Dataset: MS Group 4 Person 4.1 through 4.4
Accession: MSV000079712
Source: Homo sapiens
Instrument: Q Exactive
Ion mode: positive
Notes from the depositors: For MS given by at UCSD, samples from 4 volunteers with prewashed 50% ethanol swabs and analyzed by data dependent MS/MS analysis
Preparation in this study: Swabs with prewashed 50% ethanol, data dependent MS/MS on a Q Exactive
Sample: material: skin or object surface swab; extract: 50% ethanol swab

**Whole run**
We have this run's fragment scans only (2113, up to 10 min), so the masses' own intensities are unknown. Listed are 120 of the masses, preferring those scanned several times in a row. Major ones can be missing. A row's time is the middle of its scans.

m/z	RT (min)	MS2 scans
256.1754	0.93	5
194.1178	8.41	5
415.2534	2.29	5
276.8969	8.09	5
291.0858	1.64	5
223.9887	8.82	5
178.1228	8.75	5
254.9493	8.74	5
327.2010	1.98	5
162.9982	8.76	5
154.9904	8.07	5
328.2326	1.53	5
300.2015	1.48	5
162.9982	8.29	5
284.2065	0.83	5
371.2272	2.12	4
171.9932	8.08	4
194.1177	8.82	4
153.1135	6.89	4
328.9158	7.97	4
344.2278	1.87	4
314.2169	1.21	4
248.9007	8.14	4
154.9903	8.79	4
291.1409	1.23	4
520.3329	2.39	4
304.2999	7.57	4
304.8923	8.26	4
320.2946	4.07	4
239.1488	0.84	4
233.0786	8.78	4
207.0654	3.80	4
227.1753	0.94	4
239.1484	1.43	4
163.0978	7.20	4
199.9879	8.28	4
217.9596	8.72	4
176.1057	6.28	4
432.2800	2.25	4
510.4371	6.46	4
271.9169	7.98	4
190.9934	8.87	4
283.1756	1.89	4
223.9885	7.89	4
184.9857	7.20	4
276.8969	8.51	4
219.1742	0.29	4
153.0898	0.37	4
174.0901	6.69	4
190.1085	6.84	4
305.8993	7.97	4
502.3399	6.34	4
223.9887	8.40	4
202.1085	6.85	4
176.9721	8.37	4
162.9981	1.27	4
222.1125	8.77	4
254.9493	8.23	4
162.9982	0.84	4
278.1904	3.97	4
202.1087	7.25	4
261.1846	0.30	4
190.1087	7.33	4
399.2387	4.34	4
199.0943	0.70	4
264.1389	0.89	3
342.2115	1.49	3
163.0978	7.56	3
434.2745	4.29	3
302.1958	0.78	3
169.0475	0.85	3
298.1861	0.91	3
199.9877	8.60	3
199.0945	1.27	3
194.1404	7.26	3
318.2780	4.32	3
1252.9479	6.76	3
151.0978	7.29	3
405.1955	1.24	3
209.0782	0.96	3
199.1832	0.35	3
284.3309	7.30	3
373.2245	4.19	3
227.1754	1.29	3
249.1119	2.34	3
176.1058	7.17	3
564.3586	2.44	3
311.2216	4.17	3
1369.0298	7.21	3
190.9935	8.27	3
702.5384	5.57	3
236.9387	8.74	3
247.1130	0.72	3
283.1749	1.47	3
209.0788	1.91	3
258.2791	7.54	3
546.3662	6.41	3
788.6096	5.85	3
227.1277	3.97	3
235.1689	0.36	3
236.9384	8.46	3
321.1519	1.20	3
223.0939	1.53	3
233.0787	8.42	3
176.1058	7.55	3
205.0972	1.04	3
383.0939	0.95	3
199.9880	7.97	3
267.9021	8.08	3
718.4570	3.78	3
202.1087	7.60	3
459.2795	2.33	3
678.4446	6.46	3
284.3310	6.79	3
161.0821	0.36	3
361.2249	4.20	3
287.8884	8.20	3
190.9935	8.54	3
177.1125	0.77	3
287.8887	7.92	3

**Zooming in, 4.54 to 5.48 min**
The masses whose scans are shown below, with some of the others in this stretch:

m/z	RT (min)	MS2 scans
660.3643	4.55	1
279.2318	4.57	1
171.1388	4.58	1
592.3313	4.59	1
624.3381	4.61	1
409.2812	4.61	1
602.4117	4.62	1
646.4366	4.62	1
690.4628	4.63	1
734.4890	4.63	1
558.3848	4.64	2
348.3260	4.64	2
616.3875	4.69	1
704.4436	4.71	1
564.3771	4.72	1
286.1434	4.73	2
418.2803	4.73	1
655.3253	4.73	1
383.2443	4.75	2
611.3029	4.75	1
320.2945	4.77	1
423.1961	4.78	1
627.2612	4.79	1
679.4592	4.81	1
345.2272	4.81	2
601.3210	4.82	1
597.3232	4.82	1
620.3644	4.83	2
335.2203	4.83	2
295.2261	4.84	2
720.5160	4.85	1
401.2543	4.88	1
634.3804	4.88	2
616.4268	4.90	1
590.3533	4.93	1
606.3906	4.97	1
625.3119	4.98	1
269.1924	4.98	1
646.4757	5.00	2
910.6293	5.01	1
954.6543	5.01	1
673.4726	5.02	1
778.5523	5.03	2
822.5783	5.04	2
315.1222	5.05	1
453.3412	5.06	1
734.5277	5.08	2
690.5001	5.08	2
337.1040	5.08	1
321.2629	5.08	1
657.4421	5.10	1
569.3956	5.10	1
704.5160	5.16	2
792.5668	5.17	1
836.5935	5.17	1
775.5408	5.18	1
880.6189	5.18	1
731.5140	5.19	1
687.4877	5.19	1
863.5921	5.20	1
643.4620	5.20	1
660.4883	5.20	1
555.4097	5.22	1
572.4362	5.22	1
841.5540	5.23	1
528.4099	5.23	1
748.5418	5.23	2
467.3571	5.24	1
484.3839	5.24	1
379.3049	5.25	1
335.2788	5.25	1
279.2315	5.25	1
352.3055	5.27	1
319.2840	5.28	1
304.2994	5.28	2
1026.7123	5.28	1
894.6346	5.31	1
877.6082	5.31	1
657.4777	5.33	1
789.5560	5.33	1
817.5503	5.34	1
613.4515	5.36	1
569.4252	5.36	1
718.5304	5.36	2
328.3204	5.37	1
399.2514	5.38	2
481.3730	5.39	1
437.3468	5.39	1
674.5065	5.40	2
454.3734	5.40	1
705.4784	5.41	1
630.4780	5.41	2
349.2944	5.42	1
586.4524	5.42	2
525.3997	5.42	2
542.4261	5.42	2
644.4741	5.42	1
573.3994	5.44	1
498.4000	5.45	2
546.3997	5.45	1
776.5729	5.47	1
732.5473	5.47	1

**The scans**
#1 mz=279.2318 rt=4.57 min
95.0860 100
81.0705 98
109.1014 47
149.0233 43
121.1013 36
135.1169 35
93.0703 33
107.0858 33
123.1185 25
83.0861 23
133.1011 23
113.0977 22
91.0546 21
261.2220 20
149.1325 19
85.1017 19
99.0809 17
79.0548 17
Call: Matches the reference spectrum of FA 18:3: C18H30O2, ion [M+H]+. The chain is known only by its carbons and double bonds.
Peaks: m/z 79.0548 C6H7+; m/z 81.0705 C6H9+; m/z 83.0861 C6H11+; m/z 91.0546 C7H7+; m/z 93.0703 C7H9+; m/z 95.0860 C7H11+; m/z 99.0809 C6H11O+; m/z 107.0858 C8H11+; m/z 109.1014 C8H13+; m/z 121.1013 C9H13+; m/z 135.1169 C10H15+; m/z 149.1325 C11H17+; m/z 261.2220 C18H29O+ (H2O lost)

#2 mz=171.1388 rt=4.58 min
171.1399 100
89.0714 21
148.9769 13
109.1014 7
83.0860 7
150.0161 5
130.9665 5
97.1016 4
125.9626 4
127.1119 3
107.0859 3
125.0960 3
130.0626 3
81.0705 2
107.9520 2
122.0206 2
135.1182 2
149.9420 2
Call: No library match. No confident formula. By mass alone: 109.1014 C8H13+, 97.1016 C7H13+, 83.0860 C6H11+, 81.0705 C6H9+.

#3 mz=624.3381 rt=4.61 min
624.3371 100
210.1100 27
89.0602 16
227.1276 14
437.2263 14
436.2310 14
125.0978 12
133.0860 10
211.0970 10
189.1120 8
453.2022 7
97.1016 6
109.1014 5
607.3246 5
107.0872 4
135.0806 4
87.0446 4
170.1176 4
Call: Ion C30H51NNaO11+, likely [M+Na]+ of C30H51NO11; structure open.
Peaks: m/z 87.0446 C4H7O2+; m/z 89.0602 C4H9O2+; m/z 97.1016 C7H13+; m/z 109.1014 C8H13+; m/z 135.0806 C9H11O+; m/z 170.1176 C9H16NO2+; m/z 189.1120 C9H17O4+; m/z 210.1100 C9H17NNaO3+; m/z 211.0970 C11H15O4+; m/z 227.1276 C12H19O4+; m/z 436.2310 C21H35NNaO7+; m/z 624.3371 precursor

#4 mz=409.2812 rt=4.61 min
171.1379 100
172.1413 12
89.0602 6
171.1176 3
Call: Ion C20H41O8+, likely [M+H]+ of C20H40O8; structure open.
Possible structures for C20H40O8 [M+H]+ (probability): CCCCCCCC(=O)OCCOCCOCCOCCOCCOCCO 46%; other 54%
Peaks: m/z 89.0602 C4H9O2+; m/z 171.1379 C10H19O2+

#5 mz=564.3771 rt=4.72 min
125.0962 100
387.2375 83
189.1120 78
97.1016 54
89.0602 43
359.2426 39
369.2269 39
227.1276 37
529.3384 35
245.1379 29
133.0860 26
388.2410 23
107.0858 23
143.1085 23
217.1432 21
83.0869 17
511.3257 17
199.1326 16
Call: Ion C28H54NO10+, likely [M+NH4]+ of C28H50O10; structure open.
Peaks: m/z 89.0602 C4H9O2+; m/z 97.1016 C7H13+; m/z 107.0858 C8H11+; m/z 125.0962 C8H13O+; m/z 189.1120 C9H17O4+; m/z 199.1326 C11H19O3+; m/z 217.1432 C11H21O4+; m/z 227.1276 C12H19O4+; m/z 245.1379 C12H21O5+; m/z 359.2426 C19H35O6+; m/z 387.2375 C20H35O7+; m/z 511.3257 C28H47O8+ (2 H2O + NH3 lost); m/z 529.3384 C28H49O9+ (H2O + NH3 lost)

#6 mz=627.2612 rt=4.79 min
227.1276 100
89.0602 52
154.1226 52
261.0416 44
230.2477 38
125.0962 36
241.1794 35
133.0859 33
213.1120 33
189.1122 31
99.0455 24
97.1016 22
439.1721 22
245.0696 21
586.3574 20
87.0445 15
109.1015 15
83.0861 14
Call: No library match. No confident formula. By mass alone: 109.1015 C8H13+, 97.1016 C7H13+, 89.0602 C4H9O2+, 87.0445 C4H7O2+, 83.0861 C6H11+.

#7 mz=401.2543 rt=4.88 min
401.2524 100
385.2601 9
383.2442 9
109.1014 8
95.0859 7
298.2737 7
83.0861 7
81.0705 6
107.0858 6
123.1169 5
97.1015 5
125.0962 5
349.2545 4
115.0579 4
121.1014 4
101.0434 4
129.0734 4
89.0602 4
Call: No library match. Formula candidates: C21H37O7+ 0.70. Top candidate: [M+H]+ of C21H36O7. If C21H37O7+: assigned ions: 383.2442 C21H35O6+, 125.0962 C8H13O+, 123.1169 C9H15+, 121.1014 C9H13+, 109.1014 C8H13+, 107.0858 C8H11+, 97.1015 C7H13+, 95.0859 C7H11+, 89.0602 C4H9O2+, 83.0861 C6H11+, 81.0705 C6H9+. Losses from the precursor: H2O to 383.2442.

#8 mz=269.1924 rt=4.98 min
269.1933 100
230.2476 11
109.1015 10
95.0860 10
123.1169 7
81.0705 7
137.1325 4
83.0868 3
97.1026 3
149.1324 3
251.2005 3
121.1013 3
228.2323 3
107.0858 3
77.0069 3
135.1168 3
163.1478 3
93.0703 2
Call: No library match. No confident formula. By mass alone: 163.1478 C12H19+, 149.1324 C11H17+, 137.1325 C10H17+, 135.1168 C10H15+, 123.1169 C9H15+, 121.1013 C9H13+, 109.1015 C8H13+, 107.0858 C8H11+, 95.0860 C7H11+, 93.0703 C7H9+, 81.0705 C6H9+.

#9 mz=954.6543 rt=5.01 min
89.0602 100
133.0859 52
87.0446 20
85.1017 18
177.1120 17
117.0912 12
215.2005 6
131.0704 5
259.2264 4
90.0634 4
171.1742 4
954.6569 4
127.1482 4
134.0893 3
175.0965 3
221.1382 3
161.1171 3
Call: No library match. No confident formula. By mass alone: 117.0912 C6H13O2+, 89.0602 C4H9O2+, 87.0446 C4H7O2+, 85.1017 C6H13+.

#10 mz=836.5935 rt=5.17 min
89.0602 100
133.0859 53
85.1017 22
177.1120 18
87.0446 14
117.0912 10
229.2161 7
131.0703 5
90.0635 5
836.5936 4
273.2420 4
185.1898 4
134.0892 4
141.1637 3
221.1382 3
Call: Ion C40H86NO16+, likely [M+NH4]+ of C40H82O16; structure open. Class: Organooxygen compounds.
Possible structures for C40H82O16 [M+NH4]+ (probability): CCCCCCCCCCOCCOCCOCCOCCOCCOCCOCCOCCOCCOCCOCCOCCOCCOCCOCCO 43%; other 57%
Peaks: m/z 85.1017 C6H13+; m/z 87.0446 C4H7O2+; m/z 89.0602 C4H9O2+; m/z 117.0912 C6H13O2+; m/z 131.0703 C6H11O3+; m/z 229.2161 C14H29O2+; m/z 273.2420 C16H33O3+; m/z 836.5936 precursor

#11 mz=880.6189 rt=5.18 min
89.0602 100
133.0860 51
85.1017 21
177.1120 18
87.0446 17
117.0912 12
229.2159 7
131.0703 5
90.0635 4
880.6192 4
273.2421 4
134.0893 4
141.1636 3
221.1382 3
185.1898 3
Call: Ion C42H90NO17+, likely [M+NH4]+ of C42H86O17; structure open. Class: Organooxygen compounds.
Peaks: m/z 85.1017 C6H13+; m/z 87.0446 C4H7O2+; m/z 89.0602 C4H9O2+; m/z 117.0912 C6H13O2+; m/z 131.0703 C6H11O3+; m/z 229.2159 C14H29O2+; m/z 880.6192 precursor

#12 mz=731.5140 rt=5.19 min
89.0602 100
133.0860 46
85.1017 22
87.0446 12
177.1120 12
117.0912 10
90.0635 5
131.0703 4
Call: Composition C36H75O14+; not identified further.
Peaks: m/z 85.1017 C6H13+; m/z 87.0446 C4H7O2+; m/z 89.0602 C4H9O2+; m/z 117.0912 C6H13O2+

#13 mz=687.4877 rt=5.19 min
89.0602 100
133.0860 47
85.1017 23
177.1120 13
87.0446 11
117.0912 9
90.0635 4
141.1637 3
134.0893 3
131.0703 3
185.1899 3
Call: Composition C34H71O13+; not identified further.
Peaks: m/z 85.1017 C6H13+; m/z 87.0446 C4H7O2+; m/z 89.0602 C4H9O2+; m/z 117.0912 C6H13O2+

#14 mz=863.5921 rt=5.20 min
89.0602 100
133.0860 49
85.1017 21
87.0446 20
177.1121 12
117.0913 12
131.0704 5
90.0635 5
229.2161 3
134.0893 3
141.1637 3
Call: Elutes with scan 11, and together they fit one molecule, C42H86O17, as [M+NH4]+ there and [M+H]+ here. So this ion is probably C42H87O17+.
Peaks: m/z 85.1017 C6H13+; m/z 87.0446 C4H7O2+; m/z 89.0602 C4H9O2+; m/z 117.0913 C6H13O2+; m/z 131.0704 C6H11O3+

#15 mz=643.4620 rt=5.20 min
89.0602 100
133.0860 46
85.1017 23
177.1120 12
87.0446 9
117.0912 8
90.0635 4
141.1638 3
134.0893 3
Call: Composition C32H67O12+; not identified further. Class: Organooxygen compounds.
Peaks: m/z 85.1017 C6H13+; m/z 87.0446 C4H7O2+; m/z 89.0602 C4H9O2+; m/z 117.0912 C6H13O2+

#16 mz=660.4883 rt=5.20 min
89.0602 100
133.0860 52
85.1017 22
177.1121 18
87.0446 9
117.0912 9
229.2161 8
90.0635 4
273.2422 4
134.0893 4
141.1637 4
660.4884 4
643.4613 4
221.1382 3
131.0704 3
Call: Tentatively CCCCCCCCCCOCCOCCOCCOCCOCCOCCOCCOCCOCCOCCOCCO or a related isomer (C32H66O12, [M+NH4]+).
Peaks: m/z 85.1017 C6H13+; m/z 87.0446 C4H7O2+; m/z 89.0602 C4H9O2+; m/z 117.0912 C6H13O2+; m/z 229.2161 C14H29O2+; m/z 273.2422 C16H33O3+; m/z 660.4884 precursor

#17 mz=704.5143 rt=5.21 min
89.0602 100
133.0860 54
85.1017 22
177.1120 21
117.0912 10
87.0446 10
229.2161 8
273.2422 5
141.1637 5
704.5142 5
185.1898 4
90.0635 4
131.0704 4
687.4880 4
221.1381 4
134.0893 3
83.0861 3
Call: Tentatively CCCCCCCCCCOCCOCCOCCOCCOCCOCCOCCOCCOCCOCCOCCOCCO or a related isomer (C34H70O13, [M+NH4]+).
Peaks: m/z 85.1017 C6H13+; m/z 87.0446 C4H7O2+; m/z 89.0602 C4H9O2+; m/z 117.0912 C6H13O2+; m/z 131.0704 C6H11O3+; m/z 141.1637 C10H21+; m/z 185.1898 C12H25O+; m/z 221.1381 C10H21O5+; m/z 229.2161 C14H29O2+; m/z 273.2422 C16H33O3+; m/z 687.4880 C34H71O13+ (NH3 lost); m/z 704.5142 precursor

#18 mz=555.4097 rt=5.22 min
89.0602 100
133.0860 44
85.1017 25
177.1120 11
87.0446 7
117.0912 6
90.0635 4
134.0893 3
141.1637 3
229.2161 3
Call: Composition C28H59O10+; not identified further.
Peaks: m/z 85.1017 C6H13+; m/z 87.0446 C4H7O2+; m/z 89.0602 C4H9O2+; m/z 117.0912 C6H13O2+

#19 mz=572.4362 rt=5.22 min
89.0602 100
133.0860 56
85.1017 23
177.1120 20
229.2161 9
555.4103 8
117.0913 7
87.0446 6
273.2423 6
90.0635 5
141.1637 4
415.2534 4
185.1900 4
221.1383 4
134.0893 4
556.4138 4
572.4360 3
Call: Tentatively CCCCCCCCCCOCCOCCOCCOCCOCCOCCOCCOCCOCCO or a related isomer (C28H58O10, [M+NH4]+).
Peaks: m/z 85.1017 C6H13+; m/z 87.0446 C4H7O2+; m/z 89.0602 C4H9O2+; m/z 117.0913 C6H13O2+; m/z 141.1637 C10H21+; m/z 185.1900 C12H25O+; m/z 221.1383 C10H21O5+; m/z 229.2161 C14H29O2+; m/z 273.2423 C16H33O3+; m/z 415.2534 C18H39O10+; m/z 555.4103 C28H59O10+ (NH3 lost); m/z 572.4360 precursor

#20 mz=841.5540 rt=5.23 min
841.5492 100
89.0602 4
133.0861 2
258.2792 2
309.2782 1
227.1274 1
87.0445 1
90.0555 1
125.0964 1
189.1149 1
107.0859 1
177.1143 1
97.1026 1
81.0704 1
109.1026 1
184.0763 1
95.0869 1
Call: Ion formula probably C40H82NaO16+. Another ion of the same compound would help confirm this.
Peaks: m/z 81.0704 C6H9+; m/z 87.0445 C4H7O2+; m/z 89.0602 C4H9O2+; m/z 107.0859 C8H11+; m/z 125.0964 C8H13O+; m/z 227.1274 C12H19O4+; m/z 841.5492 precursor

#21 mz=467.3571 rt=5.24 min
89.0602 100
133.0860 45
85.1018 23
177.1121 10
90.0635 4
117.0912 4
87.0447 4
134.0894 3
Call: Composition C24H51O8+; not identified further. Class: Organooxygen compounds.
Peaks: m/z 85.1018 C6H13+; m/z 89.0602 C4H9O2+

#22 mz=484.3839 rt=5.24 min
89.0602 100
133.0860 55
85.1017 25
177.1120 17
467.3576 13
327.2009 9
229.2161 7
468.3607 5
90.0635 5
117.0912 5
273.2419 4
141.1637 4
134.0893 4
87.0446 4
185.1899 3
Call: Tentatively CCCCCCCCCCOCCOCCOCCOCCOCCOCCOCCO or a related isomer (C24H50O8, [M+NH4]+).
Peaks: m/z 85.1017 C6H13+; m/z 89.0602 C4H9O2+; m/z 117.0912 C6H13O2+; m/z 141.1637 C10H21+; m/z 229.2161 C14H29O2+; m/z 327.2009 C14H31O8+; m/z 467.3576 C24H51O8+ (NH3 lost)

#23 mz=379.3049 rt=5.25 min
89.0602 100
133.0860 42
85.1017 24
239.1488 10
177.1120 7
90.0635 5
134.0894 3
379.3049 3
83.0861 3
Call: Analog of Laureth-5 (CCCCCCCCCCCCOCCOCCOCCOCCOCCO); mass difference -28.0313, -C2H4. Ion C20H43O6+, neutral C20H42O6. Probably C2H4 fewer (chain two carbons shorter); the site is not known. The formula is firmer than the structure.
Peaks: m/z 83.0861 C6H11+; m/z 85.1017 C6H13+; m/z 89.0602 C4H9O2+; m/z 239.1488 C10H23O6+; m/z 379.3049 precursor

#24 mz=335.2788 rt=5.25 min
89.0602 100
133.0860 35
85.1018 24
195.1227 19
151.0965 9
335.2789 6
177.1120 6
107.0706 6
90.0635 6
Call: Composition C18H39O5+; not identified further.
Peaks: m/z 85.1018 C6H13+; m/z 107.0706 C4H11O3+; m/z 151.0965 C6H15O4+; m/z 195.1227 C8H19O5+; m/z 335.2789 precursor

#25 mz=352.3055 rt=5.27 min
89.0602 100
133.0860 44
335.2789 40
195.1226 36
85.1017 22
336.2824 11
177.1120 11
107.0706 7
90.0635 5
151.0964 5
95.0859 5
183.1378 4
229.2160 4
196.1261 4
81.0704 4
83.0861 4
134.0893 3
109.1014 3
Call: Ion C18H42NO5+, likely [M+NH4]+ of C18H38O5; structure open.
Possible structures for C18H38O5 [M+NH4]+ (probability): 2-[2-[2-(2-decoxyethoxy)ethoxy]ethoxy]ethanol, CCCCCCCCCCOCCOCCOCCOCCO 37%; 2-[2-[2-[2-(8-methylnonoxy)ethoxy]ethoxy]ethoxy]ethanol, CC(C)CCCCCCCOCCOCCOCCOCCO 5%; other 58%
Peaks: m/z 81.0704 C6H9+; m/z 83.0861 C6H11+; m/z 85.1017 C6H13+; m/z 95.0859 C7H11+; m/z 107.0706 C4H11O3+; m/z 151.0964 C6H15O4+; m/z 183.1378 C11H19O2+; m/z 195.1226 C8H19O5+; m/z 335.2789 C18H39O5+ (NH3 lost)

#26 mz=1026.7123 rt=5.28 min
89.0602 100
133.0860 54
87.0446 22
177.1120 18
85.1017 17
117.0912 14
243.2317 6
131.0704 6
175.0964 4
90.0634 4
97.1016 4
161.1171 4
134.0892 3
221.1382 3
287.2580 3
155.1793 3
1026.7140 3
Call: Ion formula probably C49H104NO20+.
Possible structures for C49H100O20 [M+NH4]+ (probability): CCCCCCCCCCCOCCOCCOCCOCCOCCOCCOCCOCCOCCOCCOCCOCCOCCOCCOCCOCCOCCOCCOCCO 45%; other 55%
Peaks: m/z 85.1017 C6H13+; m/z 87.0446 C4H7O2+; m/z 89.0602 C4H9O2+; m/z 117.0912 C6H13O2+; m/z 131.0704 C6H11O3+; m/z 175.0964 C8H15O4+; m/z 243.2317 C15H31O2+; m/z 1026.7140 precursor

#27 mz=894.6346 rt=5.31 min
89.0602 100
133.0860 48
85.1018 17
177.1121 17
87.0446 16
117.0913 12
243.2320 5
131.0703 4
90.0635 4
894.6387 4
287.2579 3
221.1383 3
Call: Likely CCCCCCCCCCCOCCOCCOCCOCCOCCOCCOCCOCCOCCOCCOCCOCCOCCOCCOCCOCCO or a close isomer (C43H88O17, [M+NH4]+).
Peaks: m/z 85.1018 C6H13+; m/z 87.0446 C4H7O2+; m/z 89.0602 C4H9O2+; m/z 117.0913 C6H13O2+; m/z 131.0703 C6H11O3+; m/z 243.2320 C15H31O2+; m/z 894.6387 precursor

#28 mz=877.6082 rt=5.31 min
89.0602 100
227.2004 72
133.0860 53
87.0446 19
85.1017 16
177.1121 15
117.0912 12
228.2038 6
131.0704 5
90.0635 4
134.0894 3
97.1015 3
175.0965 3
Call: Comes out with scan 27, and together they fit one molecule, C43H88O17, as [M+NH4]+ there and [M+H]+ here. The ion is then C43H89O17+.
Peaks: m/z 85.1017 C6H13+; m/z 87.0446 C4H7O2+; m/z 89.0602 C4H9O2+; m/z 117.0912 C6H13O2+; m/z 131.0704 C6H11O3+; m/z 227.2004 C14H27O2+

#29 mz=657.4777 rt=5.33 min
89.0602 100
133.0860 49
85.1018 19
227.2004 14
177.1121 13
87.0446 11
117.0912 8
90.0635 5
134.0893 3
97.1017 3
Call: Tentatively CCCCCCCCCCCOCCOCCOCCOCCOCCOCCOCCOCCOCCOCCOCCO or a related isomer (C33H68O12, [M+H]+).
Peaks: m/z 85.1018 C6H13+; m/z 87.0446 C4H7O2+; m/z 89.0602 C4H9O2+; m/z 117.0912 C6H13O2+; m/z 227.2004 C14H27O2+

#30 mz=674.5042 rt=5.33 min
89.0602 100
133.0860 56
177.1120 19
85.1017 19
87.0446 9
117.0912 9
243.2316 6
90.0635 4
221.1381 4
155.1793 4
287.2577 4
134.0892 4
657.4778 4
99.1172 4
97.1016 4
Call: Appears at about the same time as scan 29, and together they fit one molecule, C33H68O12, as [M+H]+ there and [M+NH4]+ here. That would make the ion C33H72NO12+.
Possible structures for C33H68O12 [M+NH4]+ (probability): CCCCCCCCCCCOCCOCCOCCOCCOCCOCCOCCOCCOCCOCCOCCO 60%; other 40%
Peaks: m/z 85.1017 C6H13+; m/z 87.0446 C4H7O2+; m/z 89.0602 C4H9O2+; m/z 117.0912 C6H13O2+; m/z 155.1793 C11H23+; m/z 221.1381 C10H21O5+; m/z 243.2316 C15H31O2+; m/z 287.2577 C17H35O3+

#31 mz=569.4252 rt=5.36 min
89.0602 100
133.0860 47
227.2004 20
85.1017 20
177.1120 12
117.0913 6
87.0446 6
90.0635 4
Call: Composition C29H61O10+; not identified further. Class: Organooxygen compounds.
Peaks: m/z 85.1017 C6H13+; m/z 87.0446 C4H7O2+; m/z 89.0602 C4H9O2+; m/z 117.0913 C6H13O2+; m/z 227.2004 C14H27O2+

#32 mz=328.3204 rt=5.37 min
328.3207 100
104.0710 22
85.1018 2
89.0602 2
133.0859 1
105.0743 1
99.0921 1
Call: Composition C20H42NO2+; not identified further.
Possible structures for C20H41NO2 [M+H]+ (probability): carboxymethyl-hexadecyl-dimethylazanium, CCCCCCCCCCCCCCCC[N+](C)(C)CC(=O)[O-] 43%; other 57%
Peaks: m/z 85.1018 C6H13+; m/z 104.0710 C4H10NO2+; m/z 328.3207 precursor

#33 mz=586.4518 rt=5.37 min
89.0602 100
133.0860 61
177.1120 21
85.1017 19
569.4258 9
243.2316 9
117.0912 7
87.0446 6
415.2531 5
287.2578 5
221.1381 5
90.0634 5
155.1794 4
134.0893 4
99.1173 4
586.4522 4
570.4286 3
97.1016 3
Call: Tentatively CCCCCCCCCCCOCCOCCOCCOCCOCCOCCOCCOCCOCCO or a related isomer (C29H60O10, [M+NH4]+).
Peaks: m/z 85.1017 C6H13+; m/z 87.0446 C4H7O2+; m/z 89.0602 C4H9O2+; m/z 117.0912 C6H13O2+; m/z 155.1794 C11H23+; m/z 221.1381 C10H21O5+; m/z 243.2316 C15H31O2+; m/z 287.2578 C17H35O3+; m/z 415.2531 C18H39O10+; m/z 569.4258 C29H61O10+ (NH3 lost); m/z 586.4522 precursor

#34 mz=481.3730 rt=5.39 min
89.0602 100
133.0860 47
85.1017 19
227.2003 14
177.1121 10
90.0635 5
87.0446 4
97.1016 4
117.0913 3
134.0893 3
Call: Composition C25H53O8+; not identified further. Class: Organooxygen compounds.
Peaks: m/z 85.1017 C6H13+; m/z 89.0602 C4H9O2+; m/z 227.2003 C14H27O2+

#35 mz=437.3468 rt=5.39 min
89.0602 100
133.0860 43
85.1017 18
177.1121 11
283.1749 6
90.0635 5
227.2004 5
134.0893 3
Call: Ion C23H49O7+, likely [M+H]+ of C23H48O7; structure open. Class: Organooxygen compounds.
Possible structures for C23H48O7 [M+H]+ (probability): CCCCCCCCCCCOCCOCCOCCOCCOCCOCCO 47%; other 53%
Peaks: m/z 85.1017 C6H13+; m/z 89.0602 C4H9O2+; m/z 227.2004 C14H27O2+; m/z 283.1749 C12H27O7+

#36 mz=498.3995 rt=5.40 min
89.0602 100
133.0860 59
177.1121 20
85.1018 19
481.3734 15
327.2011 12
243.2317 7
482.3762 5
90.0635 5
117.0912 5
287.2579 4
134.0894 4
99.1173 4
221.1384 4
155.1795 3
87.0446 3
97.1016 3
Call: Tentatively CCCCCCCCCCCOCCOCCOCCOCCOCCOCCOCCO or a related isomer (C25H52O8, [M+NH4]+).
Peaks: m/z 85.1018 C6H13+; m/z 89.0602 C4H9O2+; m/z 117.0912 C6H13O2+; m/z 243.2317 C15H31O2+; m/z 327.2011 C14H31O8+; m/z 481.3734 C25H53O8+ (NH3 lost)

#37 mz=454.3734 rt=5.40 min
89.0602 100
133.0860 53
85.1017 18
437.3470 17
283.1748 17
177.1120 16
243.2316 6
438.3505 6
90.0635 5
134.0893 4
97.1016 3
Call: Appears at about the same time as scan 35, and the two masses fit one molecule, C23H48O7, as [M+H]+ there and [M+NH4]+ here. Tentatively CCCCCCCCCCCOCCOCCOCCOCCOCCOCCO or a related isomer (C23H48O7, [M+NH4]+). Class: Organooxygen compounds.
Peaks: m/z 85.1017 C6H13+; m/z 89.0602 C4H9O2+; m/z 243.2316 C15H31O2+; m/z 283.1748 C12H27O7+; m/z 437.3470 C23H49O7+ (NH3 lost)

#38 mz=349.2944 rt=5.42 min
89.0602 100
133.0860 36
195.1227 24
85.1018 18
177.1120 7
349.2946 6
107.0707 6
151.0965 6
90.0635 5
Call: Ion C19H41O5+, likely [M+H]+ of C19H40O5; structure open. Class: Organooxygen compounds.
Possible structures for C19H40O5 [M+H]+ (probability): 2-[2-[2-(2-undecoxyethoxy)ethoxy]ethoxy]ethanol, CCCCCCCCCCCOCCOCCOCCOCCO 43%; 2-[2-[2-[2-(3-methyldecoxy)ethoxy]ethoxy]ethoxy]ethanol, CCCCCCCC(C)CCOCCOCCOCCOCCO 6%; 2-[2-[2-[2-(2-methyldecoxy)ethoxy]ethoxy]ethoxy]ethanol, CCCCCCCCC(C)COCCOCCOCCOCCO 5%; 2-[2-[2-[2-(9-methyldecoxy)ethoxy]ethoxy]ethoxy]ethanol, CC(C)CCCCCCCCOCCOCCOCCOCCO 4%; 2-[2-[2-[2-(4-methyldecoxy)ethoxy]ethoxy]ethoxy]ethanol, CCCCCCC(C)CCCOCCOCCOCCOCCO 3%; other 39%
Peaks: m/z 85.1018 C6H13+; m/z 107.0707 C4H11O3+; m/z 151.0965 C6H15O4+; m/z 195.1227 C8H19O5+; m/z 349.2946 precursor

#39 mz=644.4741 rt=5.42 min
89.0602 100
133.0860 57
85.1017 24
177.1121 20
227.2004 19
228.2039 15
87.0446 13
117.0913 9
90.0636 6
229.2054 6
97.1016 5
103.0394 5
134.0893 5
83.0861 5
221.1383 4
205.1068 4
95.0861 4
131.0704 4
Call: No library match. Formula candidates: C35H66NO9+ 0.34. By mass alone: 117.0913 C6H13O2+, 97.1016 C7H13+, 89.0602 C4H9O2+, 87.0446 C4H7O2+, 85.1017 C6H13+.

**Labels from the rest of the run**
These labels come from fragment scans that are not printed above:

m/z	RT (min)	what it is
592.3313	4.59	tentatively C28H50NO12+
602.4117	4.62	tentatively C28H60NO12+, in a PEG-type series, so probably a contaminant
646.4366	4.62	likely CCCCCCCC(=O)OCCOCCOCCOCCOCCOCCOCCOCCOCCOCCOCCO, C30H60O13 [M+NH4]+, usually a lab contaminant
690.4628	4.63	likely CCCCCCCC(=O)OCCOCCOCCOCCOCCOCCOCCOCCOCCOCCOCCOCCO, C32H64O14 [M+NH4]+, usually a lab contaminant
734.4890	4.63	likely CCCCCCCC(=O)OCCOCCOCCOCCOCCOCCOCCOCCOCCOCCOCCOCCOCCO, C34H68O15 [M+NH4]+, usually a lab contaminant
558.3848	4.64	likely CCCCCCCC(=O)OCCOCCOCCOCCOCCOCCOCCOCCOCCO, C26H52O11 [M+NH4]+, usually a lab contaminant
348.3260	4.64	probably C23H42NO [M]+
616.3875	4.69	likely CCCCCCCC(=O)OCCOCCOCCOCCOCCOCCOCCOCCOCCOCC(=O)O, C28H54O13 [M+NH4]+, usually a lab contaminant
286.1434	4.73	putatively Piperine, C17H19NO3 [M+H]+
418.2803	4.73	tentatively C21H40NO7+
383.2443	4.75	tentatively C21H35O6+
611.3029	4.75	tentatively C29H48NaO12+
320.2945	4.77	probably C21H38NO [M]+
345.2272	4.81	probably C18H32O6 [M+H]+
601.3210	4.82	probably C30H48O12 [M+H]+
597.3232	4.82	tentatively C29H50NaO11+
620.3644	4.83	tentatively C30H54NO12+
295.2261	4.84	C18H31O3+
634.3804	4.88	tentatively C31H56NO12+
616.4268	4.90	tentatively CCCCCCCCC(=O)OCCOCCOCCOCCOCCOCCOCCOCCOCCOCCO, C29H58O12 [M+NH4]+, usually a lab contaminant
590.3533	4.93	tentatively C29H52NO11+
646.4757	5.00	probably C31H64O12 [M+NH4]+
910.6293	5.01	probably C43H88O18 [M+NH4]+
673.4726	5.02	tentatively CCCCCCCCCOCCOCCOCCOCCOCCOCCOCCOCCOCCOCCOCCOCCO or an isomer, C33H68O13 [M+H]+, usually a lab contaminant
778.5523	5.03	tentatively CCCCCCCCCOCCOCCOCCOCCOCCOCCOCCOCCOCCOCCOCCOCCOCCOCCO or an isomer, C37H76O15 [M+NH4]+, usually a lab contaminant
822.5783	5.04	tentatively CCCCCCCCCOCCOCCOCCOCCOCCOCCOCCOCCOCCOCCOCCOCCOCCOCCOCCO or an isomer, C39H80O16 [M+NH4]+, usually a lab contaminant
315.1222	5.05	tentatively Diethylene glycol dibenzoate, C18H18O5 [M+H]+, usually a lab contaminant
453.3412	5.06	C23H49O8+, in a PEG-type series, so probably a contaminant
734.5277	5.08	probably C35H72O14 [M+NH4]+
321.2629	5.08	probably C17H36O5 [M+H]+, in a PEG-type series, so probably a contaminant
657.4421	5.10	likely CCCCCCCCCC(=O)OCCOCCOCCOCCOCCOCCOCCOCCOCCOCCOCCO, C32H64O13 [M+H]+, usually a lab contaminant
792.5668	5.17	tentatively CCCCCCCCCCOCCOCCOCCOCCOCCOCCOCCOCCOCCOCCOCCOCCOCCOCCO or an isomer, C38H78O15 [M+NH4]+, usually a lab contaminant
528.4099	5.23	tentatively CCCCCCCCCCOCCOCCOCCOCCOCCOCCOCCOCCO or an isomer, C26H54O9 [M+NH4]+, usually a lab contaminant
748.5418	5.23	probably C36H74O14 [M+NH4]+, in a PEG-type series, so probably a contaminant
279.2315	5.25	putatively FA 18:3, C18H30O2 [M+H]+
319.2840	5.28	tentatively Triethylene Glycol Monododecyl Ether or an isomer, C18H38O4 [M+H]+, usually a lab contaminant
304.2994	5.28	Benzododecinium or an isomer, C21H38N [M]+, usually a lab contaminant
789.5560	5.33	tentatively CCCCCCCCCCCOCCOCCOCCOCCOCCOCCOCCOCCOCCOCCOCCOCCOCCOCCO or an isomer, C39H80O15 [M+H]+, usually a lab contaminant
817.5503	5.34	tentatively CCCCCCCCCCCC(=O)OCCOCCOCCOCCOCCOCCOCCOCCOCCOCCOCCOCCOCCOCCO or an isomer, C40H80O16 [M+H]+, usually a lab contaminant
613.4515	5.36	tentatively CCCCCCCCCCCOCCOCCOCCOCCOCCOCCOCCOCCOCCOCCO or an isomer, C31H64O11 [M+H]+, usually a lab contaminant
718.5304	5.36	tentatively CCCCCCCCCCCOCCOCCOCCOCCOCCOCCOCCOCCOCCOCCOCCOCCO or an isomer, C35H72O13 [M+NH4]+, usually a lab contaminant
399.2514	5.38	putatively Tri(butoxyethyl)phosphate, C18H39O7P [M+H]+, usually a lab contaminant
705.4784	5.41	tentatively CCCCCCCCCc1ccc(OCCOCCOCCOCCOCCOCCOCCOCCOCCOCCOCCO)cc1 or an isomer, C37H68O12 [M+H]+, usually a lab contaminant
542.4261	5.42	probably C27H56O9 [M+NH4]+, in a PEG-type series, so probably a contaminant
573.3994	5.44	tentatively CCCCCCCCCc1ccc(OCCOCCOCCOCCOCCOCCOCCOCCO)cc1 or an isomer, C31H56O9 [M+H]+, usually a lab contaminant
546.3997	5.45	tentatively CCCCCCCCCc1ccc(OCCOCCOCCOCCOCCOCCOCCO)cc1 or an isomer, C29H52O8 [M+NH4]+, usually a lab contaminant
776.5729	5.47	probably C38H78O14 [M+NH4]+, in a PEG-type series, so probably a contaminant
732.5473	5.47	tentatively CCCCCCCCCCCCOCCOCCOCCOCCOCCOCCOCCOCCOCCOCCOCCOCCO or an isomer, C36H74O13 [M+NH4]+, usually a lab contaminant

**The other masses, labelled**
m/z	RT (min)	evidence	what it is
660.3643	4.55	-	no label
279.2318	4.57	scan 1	putatively FA 18:3, C18H30O2 [M+H]+
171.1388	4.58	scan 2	no label
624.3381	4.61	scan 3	probably C30H51NO11 [M+Na]+
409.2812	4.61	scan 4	probably C20H40O8 [M+H]+
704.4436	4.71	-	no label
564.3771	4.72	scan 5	probably C28H50O10 [M+NH4]+
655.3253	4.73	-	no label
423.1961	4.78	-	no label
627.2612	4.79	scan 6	no label
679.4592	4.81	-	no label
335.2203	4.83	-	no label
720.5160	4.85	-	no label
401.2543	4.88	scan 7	no label
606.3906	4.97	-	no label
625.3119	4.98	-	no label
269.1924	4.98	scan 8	no label
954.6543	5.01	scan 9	no label
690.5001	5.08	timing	probably [M+NH4]+ of the molecule that gives 673.4726 (C33H68O13), usually a lab contaminant
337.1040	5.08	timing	probably [M+Na]+ of the molecule that gives 315.1222 (tentatively Diethylene glycol dibenzoate), usually a lab contaminant
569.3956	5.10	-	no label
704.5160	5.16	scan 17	tentatively CCCCCCCCCCOCCOCCOCCOCCOCCOCCOCCOCCOCCOCCOCCOCCO or an isomer, C34H70O13 [M+NH4]+, usually a lab contaminant
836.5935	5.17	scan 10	probably C40H82O16 [M+NH4]+, in a PEG-type series, so probably a contaminant
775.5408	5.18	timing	probably [M+H]+ of the molecule that gives 792.5668 (C38H78O15), usually a lab contaminant
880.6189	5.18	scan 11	probably C42H86O17 [M+NH4]+, in a PEG-type series, so probably a contaminant
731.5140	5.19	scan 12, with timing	probably [M+H]+ of the molecule that gives 748.5418 (C36H74O14), in a PEG-type series, so probably a contaminant
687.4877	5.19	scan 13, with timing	probably [M+H]+ of the molecule that gives 704.5160 (C34H70O13), usually a lab contaminant
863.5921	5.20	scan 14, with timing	probably [M+H]+ of the molecule that gives 880.6189 (C42H86O17), in a PEG-type series, so probably a contaminant
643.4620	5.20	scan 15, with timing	probably [M+H]+ of the molecule that gives 660.4883 (tentatively CCCCCCCCCCOCCOCCOCCOCCOCCOCCOCCOCCOCCOCCOCCO or an isomer), usually a lab contaminant
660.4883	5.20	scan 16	tentatively CCCCCCCCCCOCCOCCOCCOCCOCCOCCOCCOCCOCCOCCOCCO or an isomer, C32H66O12 [M+NH4]+, usually a lab contaminant
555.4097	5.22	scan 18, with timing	probably [M+H]+ of the molecule that gives 572.4362 (tentatively CCCCCCCCCCOCCOCCOCCOCCOCCOCCOCCOCCOCCO or an isomer), usually a lab contaminant
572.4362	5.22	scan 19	tentatively CCCCCCCCCCOCCOCCOCCOCCOCCOCCOCCOCCOCCO or an isomer, C28H58O10 [M+NH4]+, usually a lab contaminant
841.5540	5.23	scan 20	tentatively C40H82NaO16+
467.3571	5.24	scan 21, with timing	probably [M+H]+ of the molecule that gives 484.3839 (tentatively CCCCCCCCCCOCCOCCOCCOCCOCCOCCOCCO or an isomer), usually a lab contaminant
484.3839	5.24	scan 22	tentatively CCCCCCCCCCOCCOCCOCCOCCOCCOCCOCCO or an isomer, C24H50O8 [M+NH4]+, usually a lab contaminant
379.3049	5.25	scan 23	C20H43O6+, in a PEG-type series, so probably a contaminant
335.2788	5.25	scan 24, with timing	probably [M+H]+ of the molecule that gives 352.3055 (C18H38O5)
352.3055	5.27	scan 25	probably C18H38O5 [M+NH4]+
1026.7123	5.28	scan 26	tentatively C49H104NO20+
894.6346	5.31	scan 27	likely CCCCCCCCCCCOCCOCCOCCOCCOCCOCCOCCOCCOCCOCCOCCOCCOCCOCCOCCOCCO or an isomer, C43H88O17 [M+NH4]+, usually a lab contaminant
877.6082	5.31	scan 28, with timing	probably [M+H]+ of the molecule that gives 894.6346 (C43H88O17), usually a lab contaminant
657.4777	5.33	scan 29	tentatively CCCCCCCCCCCOCCOCCOCCOCCOCCOCCOCCOCCOCCOCCOCCO or an isomer, C33H68O12 [M+H]+, usually a lab contaminant
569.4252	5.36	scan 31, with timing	probably [M+H]+ of the molecule that gives 586.4524 (tentatively CCCCCCCCCCCOCCOCCOCCOCCOCCOCCOCCOCCOCCO or an isomer), usually a lab contaminant
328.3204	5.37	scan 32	C20H42NO2+
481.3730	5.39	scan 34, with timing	probably [M+H]+ of the molecule that gives 498.4000 (tentatively CCCCCCCCCCCOCCOCCOCCOCCOCCOCCOCCO or an isomer), usually a lab contaminant
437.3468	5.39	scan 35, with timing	probably [M+H]+ of the molecule that gives 454.3734 (tentatively CCCCCCCCCCCOCCOCCOCCOCCOCCOCCO or an isomer), usually a lab contaminant
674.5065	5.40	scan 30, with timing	probably [M+NH4]+ of the molecule that gives 657.4777 (C33H68O12), usually a lab contaminant
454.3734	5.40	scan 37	tentatively CCCCCCCCCCCOCCOCCOCCOCCOCCOCCO or an isomer, C23H48O7 [M+NH4]+, usually a lab contaminant
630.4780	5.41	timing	probably [M+NH4]+ of the molecule that gives 613.4515 (tentatively CCCCCCCCCCCOCCOCCOCCOCCOCCOCCOCCOCCOCCOCCO or an isomer), usually a lab contaminant
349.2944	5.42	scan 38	probably C19H40O5 [M+H]+, in a PEG-type series, so probably a contaminant
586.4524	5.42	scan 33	tentatively CCCCCCCCCCCOCCOCCOCCOCCOCCOCCOCCOCCOCCO or an isomer, C29H60O10 [M+NH4]+, usually a lab contaminant
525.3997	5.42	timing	probably [M+H]+ of the molecule that gives 542.4261 (C27H56O9), in a PEG-type series, so probably a contaminant
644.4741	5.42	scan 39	no label
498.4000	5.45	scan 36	tentatively CCCCCCCCCCCOCCOCCOCCOCCOCCOCCOCCO or an isomer, C25H52O8 [M+NH4]+, usually a lab contaminant

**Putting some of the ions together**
- At 5.02 min, 2 masses probably come from one molecule, tentatively CCCCCCCCCOCCOCCOCCOCCOCCOCCOCCOCCOCCOCCOCCOCCO or an isomer (C33H68O13), usually a lab contaminant: 673.4726 [M+H]+ and 690.5001 [M+NH4]+.
- At 5.05 min, 2 masses probably come from one molecule, tentatively Diethylene glycol dibenzoate (C18H18O5), usually a lab contaminant: 315.1222 [M+H]+ and 337.1040 [M+Na]+.
- At 5.16 min, 2 masses probably come from one molecule, tentatively CCCCCCCCCCOCCOCCOCCOCCOCCOCCOCCOCCOCCOCCOCCOCCO or an isomer (C34H70O13), usually a lab contaminant: 704.5160 [M+NH4]+ and 687.4877 [M+H]+.
- At 5.17 min, 2 masses probably come from one molecule, tentatively CCCCCCCCCCOCCOCCOCCOCCOCCOCCOCCOCCOCCOCCOCCOCCOCCOCCO or an isomer (C38H78O15), usually a lab contaminant: 792.5668 [M+NH4]+ and 775.5408 [M+H]+.
- At 5.18 min, 2 masses probably come from one molecule, C42H86O17, in a PEG-type series, so probably a contaminant: 880.6189 [M+NH4]+ and 863.5921 [M+H]+.
- At 5.20 min, 2 masses probably come from one molecule, tentatively CCCCCCCCCCOCCOCCOCCOCCOCCOCCOCCOCCOCCOCCOCCO or an isomer (C32H66O12), usually a lab contaminant: 660.4883 [M+NH4]+ and 643.4620 [M+H]+.
- At 5.22 min, 2 masses probably come from one molecule, tentatively CCCCCCCCCCOCCOCCOCCOCCOCCOCCOCCOCCOCCO or an isomer (C28H58O10), usually a lab contaminant: 572.4362 [M+NH4]+ and 555.4097 [M+H]+.
- At 5.23 min, 2 masses probably come from one molecule, C36H74O14, in a PEG-type series, so probably a contaminant: 748.5418 [M+NH4]+ and 731.5140 [M+H]+.
- At 5.24 min, 2 masses probably come from one molecule, tentatively CCCCCCCCCCOCCOCCOCCOCCOCCOCCOCCO or an isomer (C24H50O8), usually a lab contaminant: 484.3839 [M+NH4]+ and 467.3571 [M+H]+.
- At 5.27 min, 2 masses probably come from one molecule, C18H38O5: 352.3055 [M+NH4]+ and 335.2788 [M+H]+.
- At 5.31 min, 2 masses probably come from one molecule, likely CCCCCCCCCCCOCCOCCOCCOCCOCCOCCOCCOCCOCCOCCOCCOCCOCCOCCOCCOCCO or an isomer (C43H88O17), usually a lab contaminant: 894.6346 [M+NH4]+ and 877.6082 [M+H]+.
- At 5.33 min, 2 masses probably come from one molecule, tentatively CCCCCCCCCCCOCCOCCOCCOCCOCCOCCOCCOCCOCCOCCOCCO or an isomer (C33H68O12), usually a lab contaminant: 657.4777 [M+H]+ and 674.5065 [M+NH4]+.
- At 5.36 min, 2 masses probably come from one molecule, tentatively CCCCCCCCCCCOCCOCCOCCOCCOCCOCCOCCOCCOCCOCCO or an isomer (C31H64O11), usually a lab contaminant: 613.4515 [M+H]+ and 630.4780 [M+NH4]+.
- At 5.40 min, 2 masses probably come from one molecule, tentatively CCCCCCCCCCCOCCOCCOCCOCCOCCOCCO or an isomer (C23H48O7), usually a lab contaminant: 454.3734 [M+NH4]+ and 437.3468 [M+H]+.
- At 5.42 min, 2 masses probably come from one molecule, tentatively CCCCCCCCCCCOCCOCCOCCOCCOCCOCCOCCOCCOCCO or an isomer (C29H60O10), usually a lab contaminant: 586.4524 [M+NH4]+ and 569.4252 [M+H]+.
- At 5.42 min, 2 masses probably come from one molecule, C27H56O9, in a PEG-type series, so probably a contaminant: 542.4261 [M+NH4]+ and 525.3997 [M+H]+.
- At 5.45 min, 2 masses probably come from one molecule, tentatively CCCCCCCCCCCOCCOCCOCCOCCOCCOCCOCCO or an isomer (C25H52O8), usually a lab contaminant: 498.4000 [M+NH4]+ and 481.3730 [M+H]+.